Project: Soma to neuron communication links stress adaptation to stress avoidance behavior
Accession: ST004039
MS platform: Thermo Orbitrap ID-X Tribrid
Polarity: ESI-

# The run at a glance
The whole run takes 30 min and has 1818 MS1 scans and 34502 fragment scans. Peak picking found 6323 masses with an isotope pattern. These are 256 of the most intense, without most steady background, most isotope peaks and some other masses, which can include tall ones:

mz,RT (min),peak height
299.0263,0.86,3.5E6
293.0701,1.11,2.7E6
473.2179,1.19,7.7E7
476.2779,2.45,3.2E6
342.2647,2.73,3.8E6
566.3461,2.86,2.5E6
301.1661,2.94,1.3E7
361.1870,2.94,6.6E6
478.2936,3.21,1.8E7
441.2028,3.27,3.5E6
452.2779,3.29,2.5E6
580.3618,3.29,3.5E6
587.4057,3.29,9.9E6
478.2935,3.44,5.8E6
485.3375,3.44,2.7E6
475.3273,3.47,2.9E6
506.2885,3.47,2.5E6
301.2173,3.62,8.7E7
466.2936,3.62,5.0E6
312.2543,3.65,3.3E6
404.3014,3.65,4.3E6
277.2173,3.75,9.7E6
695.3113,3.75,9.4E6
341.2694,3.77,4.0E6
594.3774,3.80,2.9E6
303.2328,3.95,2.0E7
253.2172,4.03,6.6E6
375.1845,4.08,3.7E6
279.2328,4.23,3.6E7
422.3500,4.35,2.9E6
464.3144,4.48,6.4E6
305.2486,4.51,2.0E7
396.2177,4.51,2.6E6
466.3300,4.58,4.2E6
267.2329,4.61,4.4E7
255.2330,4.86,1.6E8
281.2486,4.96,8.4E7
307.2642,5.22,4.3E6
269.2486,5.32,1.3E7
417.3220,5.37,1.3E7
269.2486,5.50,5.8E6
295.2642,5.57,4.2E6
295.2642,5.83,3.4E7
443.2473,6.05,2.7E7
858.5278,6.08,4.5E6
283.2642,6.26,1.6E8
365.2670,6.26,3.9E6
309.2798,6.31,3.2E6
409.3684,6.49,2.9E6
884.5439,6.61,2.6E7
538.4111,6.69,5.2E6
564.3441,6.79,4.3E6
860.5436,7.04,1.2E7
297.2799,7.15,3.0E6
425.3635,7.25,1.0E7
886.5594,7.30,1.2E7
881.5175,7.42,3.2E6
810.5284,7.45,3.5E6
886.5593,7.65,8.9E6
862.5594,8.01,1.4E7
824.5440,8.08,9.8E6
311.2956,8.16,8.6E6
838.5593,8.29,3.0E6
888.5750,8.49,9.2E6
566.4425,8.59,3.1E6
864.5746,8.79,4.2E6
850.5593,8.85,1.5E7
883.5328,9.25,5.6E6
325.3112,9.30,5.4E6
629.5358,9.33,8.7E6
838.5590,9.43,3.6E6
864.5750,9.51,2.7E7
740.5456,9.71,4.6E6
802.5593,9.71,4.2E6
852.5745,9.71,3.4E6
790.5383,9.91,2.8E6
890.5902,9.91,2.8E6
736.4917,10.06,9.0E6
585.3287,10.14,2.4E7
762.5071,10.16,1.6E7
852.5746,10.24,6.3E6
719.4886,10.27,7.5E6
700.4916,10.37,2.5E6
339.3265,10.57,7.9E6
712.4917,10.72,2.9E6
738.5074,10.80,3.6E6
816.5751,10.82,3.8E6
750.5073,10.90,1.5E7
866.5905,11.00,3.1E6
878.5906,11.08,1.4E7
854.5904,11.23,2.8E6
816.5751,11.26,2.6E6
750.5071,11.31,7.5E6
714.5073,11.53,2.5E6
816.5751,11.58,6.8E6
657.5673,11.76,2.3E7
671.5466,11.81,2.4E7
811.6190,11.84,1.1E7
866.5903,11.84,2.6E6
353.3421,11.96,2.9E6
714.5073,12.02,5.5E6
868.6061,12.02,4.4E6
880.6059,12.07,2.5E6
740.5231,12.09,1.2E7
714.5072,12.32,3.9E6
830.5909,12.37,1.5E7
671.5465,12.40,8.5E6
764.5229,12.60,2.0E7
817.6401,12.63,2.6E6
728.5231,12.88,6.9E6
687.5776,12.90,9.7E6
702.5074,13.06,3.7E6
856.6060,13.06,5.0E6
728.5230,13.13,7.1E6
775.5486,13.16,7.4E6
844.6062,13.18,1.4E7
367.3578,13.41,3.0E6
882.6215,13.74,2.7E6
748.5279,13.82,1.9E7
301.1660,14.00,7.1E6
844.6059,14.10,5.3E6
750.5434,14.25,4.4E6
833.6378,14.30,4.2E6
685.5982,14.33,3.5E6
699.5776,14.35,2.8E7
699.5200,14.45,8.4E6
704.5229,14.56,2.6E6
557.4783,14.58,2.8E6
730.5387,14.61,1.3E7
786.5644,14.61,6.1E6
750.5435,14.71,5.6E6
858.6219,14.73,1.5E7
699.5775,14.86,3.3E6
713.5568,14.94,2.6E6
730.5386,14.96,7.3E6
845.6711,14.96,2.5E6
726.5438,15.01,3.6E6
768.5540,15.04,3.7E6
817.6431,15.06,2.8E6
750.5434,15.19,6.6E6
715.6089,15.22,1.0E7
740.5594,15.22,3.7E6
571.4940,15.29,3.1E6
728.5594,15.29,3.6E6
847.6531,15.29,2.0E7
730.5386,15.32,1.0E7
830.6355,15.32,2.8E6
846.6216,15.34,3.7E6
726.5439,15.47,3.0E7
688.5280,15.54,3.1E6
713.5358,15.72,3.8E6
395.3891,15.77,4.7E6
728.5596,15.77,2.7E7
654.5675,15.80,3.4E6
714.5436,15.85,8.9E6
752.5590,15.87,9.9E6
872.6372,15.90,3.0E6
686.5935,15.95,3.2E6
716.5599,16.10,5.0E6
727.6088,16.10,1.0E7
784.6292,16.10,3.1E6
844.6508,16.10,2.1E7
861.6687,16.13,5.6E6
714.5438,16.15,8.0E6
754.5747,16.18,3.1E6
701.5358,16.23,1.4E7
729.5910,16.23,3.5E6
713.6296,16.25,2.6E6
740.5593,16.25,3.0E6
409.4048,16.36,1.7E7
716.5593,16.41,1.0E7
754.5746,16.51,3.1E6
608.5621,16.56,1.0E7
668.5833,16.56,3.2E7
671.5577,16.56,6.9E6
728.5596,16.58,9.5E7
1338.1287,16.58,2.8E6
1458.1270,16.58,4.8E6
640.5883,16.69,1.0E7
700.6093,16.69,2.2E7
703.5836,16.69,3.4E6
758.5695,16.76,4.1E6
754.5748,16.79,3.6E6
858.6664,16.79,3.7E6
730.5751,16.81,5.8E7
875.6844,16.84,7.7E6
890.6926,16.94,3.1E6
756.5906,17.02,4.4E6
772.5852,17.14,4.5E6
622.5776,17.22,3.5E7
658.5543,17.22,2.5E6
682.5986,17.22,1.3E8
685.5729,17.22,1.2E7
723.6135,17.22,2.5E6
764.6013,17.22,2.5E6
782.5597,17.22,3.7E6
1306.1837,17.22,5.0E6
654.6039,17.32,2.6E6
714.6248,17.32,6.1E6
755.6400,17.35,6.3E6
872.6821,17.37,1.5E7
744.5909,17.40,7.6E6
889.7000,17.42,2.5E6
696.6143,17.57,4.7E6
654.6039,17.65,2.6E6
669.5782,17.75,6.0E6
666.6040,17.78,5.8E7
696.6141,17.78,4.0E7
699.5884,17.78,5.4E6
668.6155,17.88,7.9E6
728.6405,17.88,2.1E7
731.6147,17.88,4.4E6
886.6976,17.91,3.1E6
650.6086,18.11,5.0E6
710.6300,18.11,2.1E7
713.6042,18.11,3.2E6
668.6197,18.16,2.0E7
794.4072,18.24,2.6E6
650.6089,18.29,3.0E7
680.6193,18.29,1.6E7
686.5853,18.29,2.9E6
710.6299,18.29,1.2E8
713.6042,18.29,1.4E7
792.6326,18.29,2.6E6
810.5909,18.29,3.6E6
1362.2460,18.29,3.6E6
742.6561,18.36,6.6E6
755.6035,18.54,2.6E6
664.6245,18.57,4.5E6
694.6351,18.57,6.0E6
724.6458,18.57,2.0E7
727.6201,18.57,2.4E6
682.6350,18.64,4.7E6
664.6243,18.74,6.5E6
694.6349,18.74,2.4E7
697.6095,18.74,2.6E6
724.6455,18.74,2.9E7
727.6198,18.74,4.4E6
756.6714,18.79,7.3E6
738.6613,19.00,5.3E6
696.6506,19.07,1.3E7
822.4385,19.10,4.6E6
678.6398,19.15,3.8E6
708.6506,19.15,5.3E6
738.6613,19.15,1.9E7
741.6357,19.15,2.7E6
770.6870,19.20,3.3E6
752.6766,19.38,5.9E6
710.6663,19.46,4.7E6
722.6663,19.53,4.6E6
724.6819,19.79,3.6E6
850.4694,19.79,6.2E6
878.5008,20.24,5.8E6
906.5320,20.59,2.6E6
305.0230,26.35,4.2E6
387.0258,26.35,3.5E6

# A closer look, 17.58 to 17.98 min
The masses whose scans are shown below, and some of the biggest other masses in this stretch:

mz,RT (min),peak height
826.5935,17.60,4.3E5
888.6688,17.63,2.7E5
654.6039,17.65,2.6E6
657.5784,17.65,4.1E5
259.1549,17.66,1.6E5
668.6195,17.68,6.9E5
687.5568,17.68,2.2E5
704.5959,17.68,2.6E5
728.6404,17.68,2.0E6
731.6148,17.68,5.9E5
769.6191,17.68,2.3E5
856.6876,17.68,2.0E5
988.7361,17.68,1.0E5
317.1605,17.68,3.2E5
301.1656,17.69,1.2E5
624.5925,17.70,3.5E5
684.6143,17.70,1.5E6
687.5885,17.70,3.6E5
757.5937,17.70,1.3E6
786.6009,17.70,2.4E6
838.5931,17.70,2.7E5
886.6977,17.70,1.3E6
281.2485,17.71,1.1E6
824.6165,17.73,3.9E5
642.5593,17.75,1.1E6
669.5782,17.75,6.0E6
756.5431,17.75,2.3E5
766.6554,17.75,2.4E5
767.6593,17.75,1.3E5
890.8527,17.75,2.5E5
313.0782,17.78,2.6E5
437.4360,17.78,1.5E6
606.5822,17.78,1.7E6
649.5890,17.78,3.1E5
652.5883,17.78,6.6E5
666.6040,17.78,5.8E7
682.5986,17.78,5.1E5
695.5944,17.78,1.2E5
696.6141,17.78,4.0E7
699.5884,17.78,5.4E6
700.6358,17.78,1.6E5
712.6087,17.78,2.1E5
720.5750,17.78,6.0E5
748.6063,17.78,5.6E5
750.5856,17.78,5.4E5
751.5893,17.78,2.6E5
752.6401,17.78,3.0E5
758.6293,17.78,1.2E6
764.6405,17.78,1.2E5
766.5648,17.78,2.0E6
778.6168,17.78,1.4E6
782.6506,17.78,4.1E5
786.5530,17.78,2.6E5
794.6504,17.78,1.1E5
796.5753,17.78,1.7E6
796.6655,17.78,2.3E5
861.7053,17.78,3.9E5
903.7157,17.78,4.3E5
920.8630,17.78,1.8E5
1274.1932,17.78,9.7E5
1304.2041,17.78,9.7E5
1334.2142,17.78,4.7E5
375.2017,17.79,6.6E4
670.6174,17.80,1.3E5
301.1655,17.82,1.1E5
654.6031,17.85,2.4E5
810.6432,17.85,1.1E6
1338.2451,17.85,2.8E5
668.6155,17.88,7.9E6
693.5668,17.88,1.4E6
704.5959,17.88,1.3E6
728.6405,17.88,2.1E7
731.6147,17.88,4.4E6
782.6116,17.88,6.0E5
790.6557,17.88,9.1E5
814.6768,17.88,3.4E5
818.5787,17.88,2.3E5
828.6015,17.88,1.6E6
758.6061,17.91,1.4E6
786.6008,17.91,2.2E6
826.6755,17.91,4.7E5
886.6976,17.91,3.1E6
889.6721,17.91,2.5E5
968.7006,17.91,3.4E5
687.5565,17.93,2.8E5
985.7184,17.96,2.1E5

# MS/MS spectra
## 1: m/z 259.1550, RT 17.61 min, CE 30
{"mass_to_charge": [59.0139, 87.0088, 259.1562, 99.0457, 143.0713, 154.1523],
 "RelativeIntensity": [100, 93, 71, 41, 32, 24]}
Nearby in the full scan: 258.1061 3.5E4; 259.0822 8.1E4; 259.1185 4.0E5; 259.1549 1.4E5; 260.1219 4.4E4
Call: The ion is C13H23O5-.
Peak formulas, by exact mass:
59.0139 = C2H3O2-
87.0088 = C3H3O3-
99.0457 = C5H7O2-
143.0713 = C7H11O3-
259.1562 = C13H23O5- (precursor)

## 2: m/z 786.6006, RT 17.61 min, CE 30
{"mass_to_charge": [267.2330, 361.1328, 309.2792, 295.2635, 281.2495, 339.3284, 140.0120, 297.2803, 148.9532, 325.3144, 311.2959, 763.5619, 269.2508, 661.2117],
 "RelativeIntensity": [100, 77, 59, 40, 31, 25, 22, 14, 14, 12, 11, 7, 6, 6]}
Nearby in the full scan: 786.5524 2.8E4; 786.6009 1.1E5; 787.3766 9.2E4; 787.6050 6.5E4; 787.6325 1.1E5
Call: Likely formula C44H86NO8P ([M-H]-, ion C44H85NO8P-). Class: Glycerophospholipids.
Peak formulas, by exact mass:
140.0120 = C2H7NO4P-
267.2330 = C17H31O2-
281.2495 = C18H33O2-
295.2635 = C19H35O2-
297.2803 = C19H37O2-
309.2792 = C20H37O2-
311.2959 = C20H39O2-

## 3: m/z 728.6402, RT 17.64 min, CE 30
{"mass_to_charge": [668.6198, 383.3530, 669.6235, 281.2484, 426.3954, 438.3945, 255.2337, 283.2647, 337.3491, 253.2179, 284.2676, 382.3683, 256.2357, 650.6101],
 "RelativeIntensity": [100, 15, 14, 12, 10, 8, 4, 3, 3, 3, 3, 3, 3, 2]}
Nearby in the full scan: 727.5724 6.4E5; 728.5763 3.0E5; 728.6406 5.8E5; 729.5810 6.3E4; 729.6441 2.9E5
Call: Likely formula C41H83NO5 ([M+CH3COO]-, ion C43H86NO7-).
Peak formulas, by exact mass:
255.2337 = C16H31O2-
281.2484 = C18H33O2-
383.3530 = C24H47O3-
426.3954 = C26H52NO3-
438.3945 = C27H52NO3-
668.6198 = C41H82NO5- (C2H4O2 lost)

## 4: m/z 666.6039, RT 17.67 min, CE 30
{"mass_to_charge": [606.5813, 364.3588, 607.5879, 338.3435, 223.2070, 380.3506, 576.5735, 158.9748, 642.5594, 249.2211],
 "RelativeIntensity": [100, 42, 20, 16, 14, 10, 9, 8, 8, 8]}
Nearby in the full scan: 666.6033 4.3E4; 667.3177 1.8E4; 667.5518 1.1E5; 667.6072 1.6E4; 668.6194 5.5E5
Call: The ion is C41H80NO5-. Class: Sphingolipids.
Peak formulas, by exact mass:
223.2070 = C15H27O-
338.3435 = C22H44NO-
364.3588 = C24H46NO-
576.5735 = C38H74NO2- (C3H6O3 lost)
606.5813 = C39H76NO3- (C2H4O2 lost)

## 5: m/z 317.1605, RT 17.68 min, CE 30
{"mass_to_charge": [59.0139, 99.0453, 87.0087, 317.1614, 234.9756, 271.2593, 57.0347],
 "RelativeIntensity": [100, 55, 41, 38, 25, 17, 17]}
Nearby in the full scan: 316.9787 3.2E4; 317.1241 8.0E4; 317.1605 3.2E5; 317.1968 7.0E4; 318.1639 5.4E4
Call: The ion is C15H25O7-.
Peak formulas, by exact mass:
57.0347 = C3H5O-
59.0139 = C2H3O2-
87.0087 = C3H3O3-
99.0453 = C5H7O2-
317.1614 = C15H25O7- (precursor)

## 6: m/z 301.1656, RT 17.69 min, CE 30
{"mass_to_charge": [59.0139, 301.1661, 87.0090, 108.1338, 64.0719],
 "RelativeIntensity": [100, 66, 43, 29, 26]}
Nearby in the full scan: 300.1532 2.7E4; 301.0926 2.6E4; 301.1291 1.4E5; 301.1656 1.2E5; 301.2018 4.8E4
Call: The ion is C15H25O6-.
Peak formulas, by exact mass:
59.0139 = C2H3O2-
87.0090 = C3H3O3-
301.1661 = C15H25O6- (precursor)

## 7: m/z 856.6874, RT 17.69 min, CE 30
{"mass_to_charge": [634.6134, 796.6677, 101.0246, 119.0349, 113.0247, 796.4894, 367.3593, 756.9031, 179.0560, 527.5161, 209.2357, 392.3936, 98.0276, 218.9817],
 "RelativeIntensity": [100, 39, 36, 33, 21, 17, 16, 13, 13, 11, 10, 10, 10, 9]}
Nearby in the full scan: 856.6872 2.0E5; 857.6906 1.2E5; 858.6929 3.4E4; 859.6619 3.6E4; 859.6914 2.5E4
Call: Likely formula C47H91NO8 ([M+CH3COO]-, ion C49H94NO10-). Class: Sphingolipids.
Peak formulas, by exact mass:
101.0246 = C4H5O3-
113.0247 = C5H5O3-
119.0349 = C4H7O4-
179.0560 = C6H11O6-
634.6134 = C41H80NO3-
796.6677 = C47H90NO8- (C2H4O2 lost)

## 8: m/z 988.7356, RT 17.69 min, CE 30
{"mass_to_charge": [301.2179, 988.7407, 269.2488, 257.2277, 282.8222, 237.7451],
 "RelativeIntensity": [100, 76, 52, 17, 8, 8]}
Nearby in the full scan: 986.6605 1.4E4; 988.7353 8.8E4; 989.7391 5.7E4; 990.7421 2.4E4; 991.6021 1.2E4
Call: Likely formula C58H104NO9P ([M-H]-, ion C58H103NO9P-). Class: Glycerophospholipids.
Structure candidates for C58H104NO9P [M-H]-, most likely first:
0.09 CCC=CCC=CCC=CCC=CCC=CCCCC(=O)OC(COC(=O)CCCCCCCCCCCCCCCC)COP(=O)(O)OCCNC(=O)CCCCCCCCCCCCCCC
0.05 CCC=CCC=CCC=CCC=CCC=CCCCC(=O)OCC(COP(=O)(O)OCCNC(=O)CCCCCCCCCCCCCCC)OC(=O)CCCCCCCCCCCCCCCC
0.86 not listed
Peak formulas, by exact mass:
257.2277 = C19H29-
269.2488 = C17H33O2-
301.2179 = C20H29O2-
988.7407 = C58H103NO9P- (precursor)

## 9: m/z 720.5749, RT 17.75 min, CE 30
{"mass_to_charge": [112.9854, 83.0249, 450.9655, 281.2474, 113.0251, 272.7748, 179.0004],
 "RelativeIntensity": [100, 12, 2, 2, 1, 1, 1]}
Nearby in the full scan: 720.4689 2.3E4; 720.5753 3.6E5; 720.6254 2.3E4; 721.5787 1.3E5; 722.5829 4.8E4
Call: Comes out with scan 4, and the two masses fit one molecule, C39H77NO3, as [M+CH3COO]- there and [M+CF3COO]- here. So this ion is probably C41H77F3NO5-.
Peak formulas, by exact mass:
112.9854 = C2F3O2-

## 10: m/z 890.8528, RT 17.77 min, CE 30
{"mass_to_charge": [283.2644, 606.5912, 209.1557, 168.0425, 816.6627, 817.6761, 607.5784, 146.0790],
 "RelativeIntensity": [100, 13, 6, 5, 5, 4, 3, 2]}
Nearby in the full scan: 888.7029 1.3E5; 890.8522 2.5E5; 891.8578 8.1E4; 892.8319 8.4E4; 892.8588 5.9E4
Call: Ion formula probably C57H112NO5-.
Peak formulas, by exact mass:
209.1557 = C13H21O2-
283.2644 = C18H35O2-

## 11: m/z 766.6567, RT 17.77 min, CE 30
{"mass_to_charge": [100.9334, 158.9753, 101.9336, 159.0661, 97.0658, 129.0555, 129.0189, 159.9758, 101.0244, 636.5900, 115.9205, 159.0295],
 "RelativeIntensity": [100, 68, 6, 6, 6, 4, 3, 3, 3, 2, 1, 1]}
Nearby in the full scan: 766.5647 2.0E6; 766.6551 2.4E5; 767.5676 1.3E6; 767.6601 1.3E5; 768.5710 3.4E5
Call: No confident match or formula. The spectrum may be mixed.

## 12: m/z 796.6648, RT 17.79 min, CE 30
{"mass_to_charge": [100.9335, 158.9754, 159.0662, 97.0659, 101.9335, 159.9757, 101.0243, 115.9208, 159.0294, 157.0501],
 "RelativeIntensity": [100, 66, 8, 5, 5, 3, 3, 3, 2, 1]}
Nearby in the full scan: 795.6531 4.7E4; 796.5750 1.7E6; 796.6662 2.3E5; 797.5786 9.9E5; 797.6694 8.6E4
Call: Unassigned. The spectrum may be mixed.

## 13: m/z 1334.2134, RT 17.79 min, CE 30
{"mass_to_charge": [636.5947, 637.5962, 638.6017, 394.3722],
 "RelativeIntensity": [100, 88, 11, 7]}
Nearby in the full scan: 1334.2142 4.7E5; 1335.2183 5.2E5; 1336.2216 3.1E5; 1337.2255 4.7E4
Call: Ion formula probably C82H161N2O10-. This ion alone may not settle the call. Much of the strong signal is not assigned to this ion.

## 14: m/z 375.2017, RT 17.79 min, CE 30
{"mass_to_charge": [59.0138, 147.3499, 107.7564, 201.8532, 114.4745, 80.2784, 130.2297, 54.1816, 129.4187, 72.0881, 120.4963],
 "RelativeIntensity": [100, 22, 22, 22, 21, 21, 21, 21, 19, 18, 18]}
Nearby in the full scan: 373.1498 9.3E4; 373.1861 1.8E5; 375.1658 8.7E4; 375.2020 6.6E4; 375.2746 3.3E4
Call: Ion formula probably C18H31O8-. Much of the strong signal is not assigned to this ion. The spectrum may be mixed.

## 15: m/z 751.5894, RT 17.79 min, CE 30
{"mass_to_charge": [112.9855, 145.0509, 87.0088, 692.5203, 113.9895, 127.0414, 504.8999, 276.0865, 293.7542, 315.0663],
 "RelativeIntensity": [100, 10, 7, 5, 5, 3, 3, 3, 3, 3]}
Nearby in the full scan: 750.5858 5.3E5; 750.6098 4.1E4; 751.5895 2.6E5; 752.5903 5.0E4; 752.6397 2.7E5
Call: No confident match or formula.

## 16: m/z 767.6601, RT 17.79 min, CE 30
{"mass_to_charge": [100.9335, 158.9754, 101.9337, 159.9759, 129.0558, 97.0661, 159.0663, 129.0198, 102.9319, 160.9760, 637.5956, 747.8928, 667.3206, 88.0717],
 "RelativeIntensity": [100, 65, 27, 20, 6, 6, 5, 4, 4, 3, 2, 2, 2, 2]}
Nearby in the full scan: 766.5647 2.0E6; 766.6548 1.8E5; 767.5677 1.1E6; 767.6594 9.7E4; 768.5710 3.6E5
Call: Unassigned. The spectrum may be mixed.

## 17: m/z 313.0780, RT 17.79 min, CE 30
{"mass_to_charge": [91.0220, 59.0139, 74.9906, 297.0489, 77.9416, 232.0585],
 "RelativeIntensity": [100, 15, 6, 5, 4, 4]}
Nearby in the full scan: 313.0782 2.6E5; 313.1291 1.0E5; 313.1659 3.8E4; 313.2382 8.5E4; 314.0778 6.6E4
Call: Formula candidates: C14H18ClN2O2S- 0.46.

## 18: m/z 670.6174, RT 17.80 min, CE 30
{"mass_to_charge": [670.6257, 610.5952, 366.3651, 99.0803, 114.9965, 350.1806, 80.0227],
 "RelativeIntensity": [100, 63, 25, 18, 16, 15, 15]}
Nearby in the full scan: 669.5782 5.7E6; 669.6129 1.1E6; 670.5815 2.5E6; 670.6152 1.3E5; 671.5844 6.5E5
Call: Ion formula probably C41H82NO5-. What was isolated is the M+2 isotope of that ion. The spectrum may be mixed.

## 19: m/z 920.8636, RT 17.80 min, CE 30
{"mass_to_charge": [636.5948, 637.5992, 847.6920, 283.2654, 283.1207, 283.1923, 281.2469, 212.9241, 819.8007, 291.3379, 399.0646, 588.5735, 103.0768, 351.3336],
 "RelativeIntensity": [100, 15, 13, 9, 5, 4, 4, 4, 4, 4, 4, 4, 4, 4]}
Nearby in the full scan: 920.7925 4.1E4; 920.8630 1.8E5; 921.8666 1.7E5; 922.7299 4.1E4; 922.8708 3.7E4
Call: The ion is C58H114NO6-. This scan alone may not settle the call.
Peak formulas, by exact mass:
283.1923 = C16H27O4-
636.5948 = C40H78NO4-

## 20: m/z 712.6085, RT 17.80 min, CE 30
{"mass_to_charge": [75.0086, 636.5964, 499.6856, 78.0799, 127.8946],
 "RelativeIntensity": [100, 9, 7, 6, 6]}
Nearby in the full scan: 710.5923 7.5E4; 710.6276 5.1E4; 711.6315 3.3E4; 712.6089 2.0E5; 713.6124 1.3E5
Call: Ion formula probably C42H82NO7-. This ion alone may not settle the call.
Peak formulas, by exact mass:
75.0086 = C2H3O3-

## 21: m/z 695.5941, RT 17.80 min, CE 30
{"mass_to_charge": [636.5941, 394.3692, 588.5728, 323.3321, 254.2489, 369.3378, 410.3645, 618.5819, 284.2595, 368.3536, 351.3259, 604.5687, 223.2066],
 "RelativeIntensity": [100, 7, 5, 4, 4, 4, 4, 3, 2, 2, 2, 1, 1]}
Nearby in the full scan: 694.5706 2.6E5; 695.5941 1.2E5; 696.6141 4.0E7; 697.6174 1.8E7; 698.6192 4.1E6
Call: Formula candidates: C41H79N2O6- 0.75. If C41H79N2O6-: fragment formulas: 636.5941 C40H78NO4-, 588.5728 C39H74NO2-, 394.3692 C25H48NO2-.

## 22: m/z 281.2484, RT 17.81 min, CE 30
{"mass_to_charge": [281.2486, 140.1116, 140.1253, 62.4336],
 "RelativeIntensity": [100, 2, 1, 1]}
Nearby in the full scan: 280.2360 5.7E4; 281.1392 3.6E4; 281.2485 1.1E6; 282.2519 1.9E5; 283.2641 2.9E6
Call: Ion formula probably C18H33O2-. This scan alone may not settle the call.

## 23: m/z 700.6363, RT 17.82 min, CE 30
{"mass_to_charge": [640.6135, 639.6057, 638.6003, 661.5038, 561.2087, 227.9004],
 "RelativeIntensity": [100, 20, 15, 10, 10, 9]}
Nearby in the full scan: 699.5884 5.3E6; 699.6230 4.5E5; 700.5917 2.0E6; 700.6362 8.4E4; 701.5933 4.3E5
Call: Formula candidates: C44H82N3O3- 0.12. The spectrum may be mixed.

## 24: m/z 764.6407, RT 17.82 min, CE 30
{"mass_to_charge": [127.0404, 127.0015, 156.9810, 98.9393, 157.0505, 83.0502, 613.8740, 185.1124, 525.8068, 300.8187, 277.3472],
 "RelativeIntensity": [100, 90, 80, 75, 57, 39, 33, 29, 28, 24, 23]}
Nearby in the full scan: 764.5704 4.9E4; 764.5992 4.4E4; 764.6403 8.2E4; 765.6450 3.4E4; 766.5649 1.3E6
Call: No confident match or formula. The spectrum may be mixed.

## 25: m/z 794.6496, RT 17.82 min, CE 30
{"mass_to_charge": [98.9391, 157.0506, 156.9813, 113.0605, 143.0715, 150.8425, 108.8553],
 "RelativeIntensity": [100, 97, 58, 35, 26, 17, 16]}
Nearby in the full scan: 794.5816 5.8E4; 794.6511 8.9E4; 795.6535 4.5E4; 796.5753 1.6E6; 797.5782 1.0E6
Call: Unassigned.

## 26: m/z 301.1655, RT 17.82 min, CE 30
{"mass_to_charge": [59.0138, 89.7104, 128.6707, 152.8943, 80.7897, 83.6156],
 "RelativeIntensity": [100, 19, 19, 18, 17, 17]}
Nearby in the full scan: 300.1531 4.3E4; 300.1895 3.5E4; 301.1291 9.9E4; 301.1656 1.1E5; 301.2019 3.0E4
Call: The ion is C15H25O6-. This scan alone may not settle the call. The spectrum may be mixed.
Peak formulas, by exact mass:
59.0138 = C2H3O2-

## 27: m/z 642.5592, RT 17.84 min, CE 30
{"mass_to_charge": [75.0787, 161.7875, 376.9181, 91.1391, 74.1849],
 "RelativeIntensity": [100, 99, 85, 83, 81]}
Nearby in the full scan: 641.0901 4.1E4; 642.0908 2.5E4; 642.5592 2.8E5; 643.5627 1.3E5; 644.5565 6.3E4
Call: Appears at about the same time as scan 4, and together they fit one molecule, C39H77NO3, as [M+CH3COO]- there and [M+Cl]- here. That would make the ion C39H77ClNO3-.

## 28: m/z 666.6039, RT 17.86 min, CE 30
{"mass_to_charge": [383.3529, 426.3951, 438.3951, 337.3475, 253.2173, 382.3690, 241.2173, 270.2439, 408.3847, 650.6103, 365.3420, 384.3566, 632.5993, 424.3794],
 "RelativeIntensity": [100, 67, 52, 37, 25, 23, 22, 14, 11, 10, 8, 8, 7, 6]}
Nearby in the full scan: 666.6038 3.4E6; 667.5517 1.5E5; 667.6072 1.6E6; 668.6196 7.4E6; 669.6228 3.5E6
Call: The ion is C41H80NO5-.
Peak formulas, by exact mass:
241.2173 = C15H29O2-
253.2173 = C16H29O2-
270.2439 = C16H32NO2-
337.3475 = C23H45O-
365.3420 = C24H45O2-
382.3690 = C24H48NO2-
383.3529 = C24H47O3-
408.3847 = C26H50NO2-
424.3794 = C26H50NO3-
426.3951 = C26H52NO3-
438.3951 = C27H52NO3-

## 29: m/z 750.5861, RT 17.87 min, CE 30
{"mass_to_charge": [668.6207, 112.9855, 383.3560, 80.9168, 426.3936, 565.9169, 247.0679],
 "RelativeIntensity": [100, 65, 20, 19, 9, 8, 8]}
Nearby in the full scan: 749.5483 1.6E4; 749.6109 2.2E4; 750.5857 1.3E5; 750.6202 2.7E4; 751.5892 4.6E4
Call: Ion formula probably C42H81NNaO8-. This ion alone may not settle the call. Much of the strong signal is not assigned to this ion.

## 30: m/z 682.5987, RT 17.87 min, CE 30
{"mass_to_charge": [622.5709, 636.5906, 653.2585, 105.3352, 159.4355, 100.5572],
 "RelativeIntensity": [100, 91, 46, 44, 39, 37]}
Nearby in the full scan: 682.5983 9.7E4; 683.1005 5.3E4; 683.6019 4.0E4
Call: Ion formula probably C41H80NO6-. Much of the strong signal is not assigned to this ion.

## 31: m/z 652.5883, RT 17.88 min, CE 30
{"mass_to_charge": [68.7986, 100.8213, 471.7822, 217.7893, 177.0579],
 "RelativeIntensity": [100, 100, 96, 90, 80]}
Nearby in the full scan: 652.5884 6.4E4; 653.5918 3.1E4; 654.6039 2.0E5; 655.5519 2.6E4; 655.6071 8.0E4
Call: This mass peaks at the same time as that of scan 4, and together they fit one molecule, C39H77NO3, as [M+CH3COO]- there and [M+HCOO]- here. So this ion is probably C40H78NO5-.

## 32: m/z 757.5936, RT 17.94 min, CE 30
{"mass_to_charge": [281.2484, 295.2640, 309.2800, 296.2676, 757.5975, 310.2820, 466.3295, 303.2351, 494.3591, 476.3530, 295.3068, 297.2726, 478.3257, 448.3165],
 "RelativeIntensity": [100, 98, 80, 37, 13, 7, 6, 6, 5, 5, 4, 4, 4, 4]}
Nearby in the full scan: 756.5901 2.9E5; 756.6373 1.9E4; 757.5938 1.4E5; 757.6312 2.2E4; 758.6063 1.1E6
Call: Lipid PE O-38:2 (C43H84NO7P, [M-H]-); chains and positions are not fixed. What was isolated is the M+1 isotope of that ion.

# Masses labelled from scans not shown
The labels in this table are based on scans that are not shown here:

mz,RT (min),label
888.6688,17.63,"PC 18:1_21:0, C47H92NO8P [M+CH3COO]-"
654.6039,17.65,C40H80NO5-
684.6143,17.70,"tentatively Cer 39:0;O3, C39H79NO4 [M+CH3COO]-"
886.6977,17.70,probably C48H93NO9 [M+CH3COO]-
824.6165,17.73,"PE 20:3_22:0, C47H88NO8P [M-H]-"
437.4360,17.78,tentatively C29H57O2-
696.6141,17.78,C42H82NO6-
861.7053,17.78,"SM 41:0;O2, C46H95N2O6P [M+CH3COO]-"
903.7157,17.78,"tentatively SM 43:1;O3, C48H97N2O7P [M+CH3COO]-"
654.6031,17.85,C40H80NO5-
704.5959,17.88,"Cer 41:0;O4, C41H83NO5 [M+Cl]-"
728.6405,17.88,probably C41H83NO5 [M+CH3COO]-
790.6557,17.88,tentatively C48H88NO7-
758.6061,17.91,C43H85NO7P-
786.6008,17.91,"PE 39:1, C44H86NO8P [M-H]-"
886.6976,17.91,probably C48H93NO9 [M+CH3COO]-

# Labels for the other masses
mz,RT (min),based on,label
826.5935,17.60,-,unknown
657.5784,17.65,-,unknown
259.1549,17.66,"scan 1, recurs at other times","C13H23O5- (perhaps background, or a peak's tail)"
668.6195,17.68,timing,probably [M-H]- of the molecule that gives 728.6404 (C41H83NO5)
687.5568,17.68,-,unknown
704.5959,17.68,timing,probably [M+Cl]- of the molecule that gives 728.6404 (C41H83NO5)
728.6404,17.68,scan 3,probably C41H83NO5 [M+CH3COO]-
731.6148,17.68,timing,probably [M+NO3]- of the molecule that gives 728.6404 (C41H83NO5)
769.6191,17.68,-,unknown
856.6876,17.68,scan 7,probably C47H91NO8 [M+CH3COO]-
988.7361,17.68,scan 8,probably C58H104NO9P [M-H]-
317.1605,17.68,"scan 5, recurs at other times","C15H25O7- (perhaps background, or a peak's tail)"
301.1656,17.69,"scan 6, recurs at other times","C15H25O6- (perhaps background, or a peak's tail)"
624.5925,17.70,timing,probably [M-H]- of the molecule that gives 684.6143 (tentatively Cer 39:0;O3)
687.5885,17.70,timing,probably [M+NO3]- of the molecule that gives 684.6143 (tentatively Cer 39:0;O3)
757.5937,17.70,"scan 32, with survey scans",probably an isotope peak of 756.5903
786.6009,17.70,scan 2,probably C44H86NO8P [M-H]-
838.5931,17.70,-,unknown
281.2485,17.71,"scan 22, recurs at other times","tentatively C18H33O2- (perhaps background, or a peak's tail)"
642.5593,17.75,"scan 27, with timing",probably [M+Cl]- of the molecule that gives 666.6040 (C39H77NO3)
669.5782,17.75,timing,probably [M+NO3]- of the molecule that gives 666.6040 (C39H77NO3)
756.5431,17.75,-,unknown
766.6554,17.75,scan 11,unknown
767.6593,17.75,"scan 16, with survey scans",probably an isotope peak of 766.6554
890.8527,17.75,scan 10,tentatively C57H112NO5-
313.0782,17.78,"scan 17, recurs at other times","unknown (perhaps background, or a peak's tail)"
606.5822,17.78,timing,probably [M-H]- of the molecule that gives 666.6040 (C39H77NO3)
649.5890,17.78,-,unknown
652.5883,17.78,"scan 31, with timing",probably [M+HCOO]- of the molecule that gives 666.6040 (C39H77NO3)
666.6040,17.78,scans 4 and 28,"C41H80NO5-, which with 606.5822, 652.5883, 642.5593, 669.5782 and 720.5750 fits [M+CH3COO]- of C39H77NO3"
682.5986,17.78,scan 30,"tentatively C41H80NO6- (the spectrum may be mixed), which with 699.5884, 750.5856 and 1274.1932 fits [M+HCOO]- of C40H79NO4"
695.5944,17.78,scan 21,unknown
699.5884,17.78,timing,probably [M+NO3]- of the molecule that gives 682.5986 (tentatively C40H79NO4)
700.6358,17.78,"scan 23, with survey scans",probably an isotope peak of 696.6141
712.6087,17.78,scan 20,tentatively C42H82NO7-
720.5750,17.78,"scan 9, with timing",probably [M+CF3COO]- of the molecule that gives 666.6040 (C39H77NO3)
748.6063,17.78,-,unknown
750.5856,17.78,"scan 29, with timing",probably [M+HCOO+HCOONa]- of the molecule that gives 682.5986 (tentatively C40H79NO4)
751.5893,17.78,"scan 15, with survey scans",probably an isotope peak of 750.5856
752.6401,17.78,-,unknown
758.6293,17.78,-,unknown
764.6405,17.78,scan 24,unknown
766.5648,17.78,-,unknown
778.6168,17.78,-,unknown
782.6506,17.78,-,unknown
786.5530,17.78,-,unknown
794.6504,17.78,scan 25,unknown
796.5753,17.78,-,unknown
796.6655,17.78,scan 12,unknown
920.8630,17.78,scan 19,probably C58H114NO6-
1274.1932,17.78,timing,probably [2M-H]- of the molecule that gives 682.5986 (tentatively C40H79NO4)
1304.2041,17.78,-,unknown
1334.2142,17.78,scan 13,tentatively C82H161N2O10- (the spectrum may be mixed)
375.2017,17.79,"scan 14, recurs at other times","tentatively C18H31O8- (the spectrum may be mixed) (perhaps background, or a peak's tail)"
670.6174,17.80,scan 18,perhaps an isotope peak of C41H82NO5-
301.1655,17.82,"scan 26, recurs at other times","probably C15H25O6- (the spectrum may be mixed) (perhaps background, or a peak's tail)"
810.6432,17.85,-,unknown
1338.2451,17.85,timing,probably [2M-H]- of the molecule that gives 704.5959 (Cer 41:0;O4)
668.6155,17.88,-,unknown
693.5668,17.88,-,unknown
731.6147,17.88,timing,probably [M+NO3]- of the molecule that gives 704.5959 (Cer 41:0;O4)
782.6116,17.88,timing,probably [M+CF3COO]- of the molecule that gives 704.5959 (Cer 41:0;O4)
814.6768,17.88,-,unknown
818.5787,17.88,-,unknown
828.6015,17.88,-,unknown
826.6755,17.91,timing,probably [M-H]- of the molecule that gives 886.6976 (C48H93NO9)
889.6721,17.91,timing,probably [M+NO3]- of the molecule that gives 886.6976 (C48H93NO9)
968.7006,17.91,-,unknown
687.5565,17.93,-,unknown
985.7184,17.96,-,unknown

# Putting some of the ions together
- At 17.68 min, 4 masses probably come from one molecule, C41H83NO5: 728.6404 [M+CH3COO]-, 668.6195 [M-H]-, 704.5959 [M+Cl]- and 731.6148 [M+NO3]-.
- At 17.70 min, 3 masses probably come from one molecule, tentatively Cer 39:0;O3 (C39H79NO4): 684.6143 [M+CH3COO]-, 624.5925 [M-H]- and 687.5885 [M+NO3]-.
- At 17.78 min, 6 masses probably come from one molecule, C39H77NO3: 666.6040 [M+CH3COO]-, 606.5822 [M-H]-, 652.5883 [M+HCOO]-, 642.5593 [M+Cl]-, 669.5782 [M+NO3]- and 720.5750 [M+CF3COO]-.
- At 17.78 min, 4 masses probably come from one molecule, C40H79NO4: 682.5986 [M+HCOO]-, 699.5884 [M+NO3]-, 750.5856 [M+HCOO+HCOONa]- and 1274.1932 [2M-H]-.
- At 17.88 min, 4 masses probably come from one molecule, Cer 41:0;O4 (C41H83NO5): 704.5959 [M+Cl]-, 731.6147 [M+NO3]-, 782.6116 [M+CF3COO]- and 1338.2451 [2M-H]-.
- At 17.91 min, 3 masses probably come from one molecule, C48H93NO9: 886.6976 [M+CH3COO]-, 826.6755 [M-H]- and 889.6721 [M+NO3]-.